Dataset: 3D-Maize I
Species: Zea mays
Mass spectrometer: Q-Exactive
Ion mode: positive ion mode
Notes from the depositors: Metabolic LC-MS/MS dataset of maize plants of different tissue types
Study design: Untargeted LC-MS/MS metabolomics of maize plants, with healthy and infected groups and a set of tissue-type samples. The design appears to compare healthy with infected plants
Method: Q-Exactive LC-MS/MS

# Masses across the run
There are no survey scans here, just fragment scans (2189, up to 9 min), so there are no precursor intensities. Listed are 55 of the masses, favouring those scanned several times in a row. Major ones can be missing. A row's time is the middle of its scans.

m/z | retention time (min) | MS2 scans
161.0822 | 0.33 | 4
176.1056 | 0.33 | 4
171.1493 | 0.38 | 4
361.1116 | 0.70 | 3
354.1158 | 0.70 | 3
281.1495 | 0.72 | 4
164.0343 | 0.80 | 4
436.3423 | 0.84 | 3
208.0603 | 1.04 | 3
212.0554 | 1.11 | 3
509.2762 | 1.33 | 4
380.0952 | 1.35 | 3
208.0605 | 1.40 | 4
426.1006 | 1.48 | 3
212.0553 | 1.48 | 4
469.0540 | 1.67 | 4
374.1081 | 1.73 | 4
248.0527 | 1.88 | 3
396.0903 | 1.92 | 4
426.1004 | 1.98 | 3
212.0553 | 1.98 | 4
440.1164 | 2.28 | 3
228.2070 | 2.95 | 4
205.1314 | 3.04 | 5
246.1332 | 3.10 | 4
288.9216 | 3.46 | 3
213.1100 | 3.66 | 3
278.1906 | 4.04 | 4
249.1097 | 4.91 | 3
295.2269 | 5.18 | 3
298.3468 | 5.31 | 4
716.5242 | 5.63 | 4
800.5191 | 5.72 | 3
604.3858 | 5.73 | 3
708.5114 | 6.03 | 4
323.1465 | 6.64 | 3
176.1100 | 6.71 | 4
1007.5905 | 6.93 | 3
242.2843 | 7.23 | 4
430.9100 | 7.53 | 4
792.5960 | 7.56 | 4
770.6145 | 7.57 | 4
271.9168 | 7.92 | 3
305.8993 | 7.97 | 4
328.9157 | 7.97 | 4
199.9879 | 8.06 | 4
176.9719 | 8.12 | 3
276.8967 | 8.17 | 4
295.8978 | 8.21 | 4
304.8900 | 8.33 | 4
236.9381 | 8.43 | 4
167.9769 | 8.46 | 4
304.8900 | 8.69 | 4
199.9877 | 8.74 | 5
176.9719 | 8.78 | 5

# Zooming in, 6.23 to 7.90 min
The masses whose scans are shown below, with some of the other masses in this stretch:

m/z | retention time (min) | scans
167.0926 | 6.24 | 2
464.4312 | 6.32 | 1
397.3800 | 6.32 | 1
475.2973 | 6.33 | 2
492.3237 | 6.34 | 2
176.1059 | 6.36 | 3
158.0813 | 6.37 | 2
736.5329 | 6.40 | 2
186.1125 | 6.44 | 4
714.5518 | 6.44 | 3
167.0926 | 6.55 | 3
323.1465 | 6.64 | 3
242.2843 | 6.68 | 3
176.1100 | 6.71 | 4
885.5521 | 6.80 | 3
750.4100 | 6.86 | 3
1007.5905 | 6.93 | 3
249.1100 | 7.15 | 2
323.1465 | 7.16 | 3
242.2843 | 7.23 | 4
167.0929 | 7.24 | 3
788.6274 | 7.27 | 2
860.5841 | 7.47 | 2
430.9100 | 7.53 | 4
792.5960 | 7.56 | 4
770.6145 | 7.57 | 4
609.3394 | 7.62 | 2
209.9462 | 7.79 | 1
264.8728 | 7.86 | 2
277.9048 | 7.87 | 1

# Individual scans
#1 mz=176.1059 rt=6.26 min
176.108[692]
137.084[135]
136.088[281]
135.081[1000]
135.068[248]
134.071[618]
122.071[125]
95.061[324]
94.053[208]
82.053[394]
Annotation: Small ions: 135.081 C9H11O+, 134.071 C7H8N3+, 122.071 C6H8N3+.

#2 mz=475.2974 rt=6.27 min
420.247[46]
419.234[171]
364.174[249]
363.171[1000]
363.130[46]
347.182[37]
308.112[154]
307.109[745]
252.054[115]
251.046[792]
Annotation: C28H44O4P+; most likely C28H43O4P as [M+H]+. No structure assigned.

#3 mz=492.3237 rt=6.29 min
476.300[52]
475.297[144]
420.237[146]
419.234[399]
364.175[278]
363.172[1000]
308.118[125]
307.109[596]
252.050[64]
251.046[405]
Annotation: Elutes with scan 2, and together they fit one molecule, C28H43O4P, as [M+H]+ there and [M+NH4]+ here. That would make the ion C28H47NO4P+.

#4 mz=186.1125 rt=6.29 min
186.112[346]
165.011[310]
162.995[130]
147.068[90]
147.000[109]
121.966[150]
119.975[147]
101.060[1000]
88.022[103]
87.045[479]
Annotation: The ion is C9H16NO3+. A better scan would help confirm this.
Fragment ions:
  m/z 186.112 C9H16NO3+ (precursor)
  m/z 101.060 C5H9O2+ (loss of C4H7NO)
  m/z 87.045 C4H7O2+ (loss of C5H9NO)

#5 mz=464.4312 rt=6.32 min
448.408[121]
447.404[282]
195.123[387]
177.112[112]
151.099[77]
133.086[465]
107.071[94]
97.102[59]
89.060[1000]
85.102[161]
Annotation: [M+NH4]+ of C26H54O5; a weak lead is 2-[2-[2-(2-octadecoxyethoxy)ethoxy]ethoxy]ethanol, CCCCCCCCCCCCCCCCCCOCCOCCOCCOCCO or something close to it. Likely class: Organooxygen compounds.
Fragment ions:
  m/z 195.123 C8H19O5+
  m/z 107.071 C4H11O3+
  m/z 97.102 C7H13+
  m/z 85.102 C6H13+

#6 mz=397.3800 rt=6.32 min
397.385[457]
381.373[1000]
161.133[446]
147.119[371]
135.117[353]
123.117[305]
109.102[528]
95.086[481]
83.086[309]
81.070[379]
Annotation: Small ions: 161.133 C12H17+, 135.117 C10H15+, 123.117 C9H15+, 109.102 C8H13+, 95.086 C7H11+, 83.086 C6H11+, 81.070 C6H9+.

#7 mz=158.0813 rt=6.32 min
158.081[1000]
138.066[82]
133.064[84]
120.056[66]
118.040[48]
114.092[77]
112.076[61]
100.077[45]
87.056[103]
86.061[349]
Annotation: Tentative composition C7H12NO3+.

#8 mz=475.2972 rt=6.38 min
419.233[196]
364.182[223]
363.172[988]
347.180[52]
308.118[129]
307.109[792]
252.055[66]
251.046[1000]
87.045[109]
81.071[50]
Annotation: C28H44O4P+; most likely C28H43O4P as [M+H]+. No structure assigned.

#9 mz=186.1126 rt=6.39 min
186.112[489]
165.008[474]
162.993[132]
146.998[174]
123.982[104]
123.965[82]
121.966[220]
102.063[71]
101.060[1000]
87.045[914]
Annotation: The ion is C9H16NO3+. A better scan would help confirm this.
Fragment ions:
  m/z 186.112 C9H16NO3+ (precursor)
  m/z 101.060 C5H9O2+ (loss of C4H7NO)
  m/z 87.045 C4H7O2+ (loss of C5H9NO)

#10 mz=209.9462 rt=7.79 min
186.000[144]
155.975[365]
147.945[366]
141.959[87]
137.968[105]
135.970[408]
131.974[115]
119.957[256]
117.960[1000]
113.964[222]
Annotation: Likely inorganic or metal-containing ion.

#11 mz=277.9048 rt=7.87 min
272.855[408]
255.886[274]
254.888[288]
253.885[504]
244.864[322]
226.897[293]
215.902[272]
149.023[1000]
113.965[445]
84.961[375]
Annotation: Likely inorganic or metal-containing ion.

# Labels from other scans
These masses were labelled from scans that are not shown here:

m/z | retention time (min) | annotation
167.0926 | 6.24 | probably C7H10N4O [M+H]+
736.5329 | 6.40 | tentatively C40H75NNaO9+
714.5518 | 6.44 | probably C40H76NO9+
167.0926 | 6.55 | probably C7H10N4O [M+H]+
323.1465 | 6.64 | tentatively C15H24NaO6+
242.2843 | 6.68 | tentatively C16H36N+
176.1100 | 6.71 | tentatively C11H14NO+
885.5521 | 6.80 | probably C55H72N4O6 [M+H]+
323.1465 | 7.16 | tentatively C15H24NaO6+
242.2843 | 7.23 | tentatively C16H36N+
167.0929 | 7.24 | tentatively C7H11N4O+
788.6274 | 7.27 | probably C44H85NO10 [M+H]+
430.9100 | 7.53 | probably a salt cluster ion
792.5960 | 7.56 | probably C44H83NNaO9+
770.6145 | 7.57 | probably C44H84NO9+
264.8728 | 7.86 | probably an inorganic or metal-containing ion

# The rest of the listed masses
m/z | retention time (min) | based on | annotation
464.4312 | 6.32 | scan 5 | tentatively 2-[2-[2-(2-octadecoxyethoxy)ethoxy]ethoxy]ethanol or an isomer, C26H54O5 [M+NH4]+, usually a lab contaminant
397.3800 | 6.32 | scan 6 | unknown
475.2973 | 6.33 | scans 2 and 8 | probably C28H43O4P [M+H]+
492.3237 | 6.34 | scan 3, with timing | probably [M+NH4]+ of the molecule that gives 475.2973 (C28H43O4P)
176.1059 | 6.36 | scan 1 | unknown
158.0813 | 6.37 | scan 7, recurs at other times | tentatively C7H12NO3+ (perhaps background, or a peak's tail)
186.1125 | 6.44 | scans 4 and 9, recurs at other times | probably C9H16NO3+ (perhaps background, or a peak's tail)
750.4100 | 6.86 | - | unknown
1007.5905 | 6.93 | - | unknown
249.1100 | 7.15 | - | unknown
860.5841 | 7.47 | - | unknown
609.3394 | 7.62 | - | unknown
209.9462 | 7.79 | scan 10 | probably an inorganic or metal-containing ion
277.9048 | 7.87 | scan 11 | probably an inorganic or metal-containing ion

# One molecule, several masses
- At 6.33 min, 2 masses probably come from one molecule, C28H43O4P: 475.2973 [M+H]+ and 492.3237 [M+NH4]+.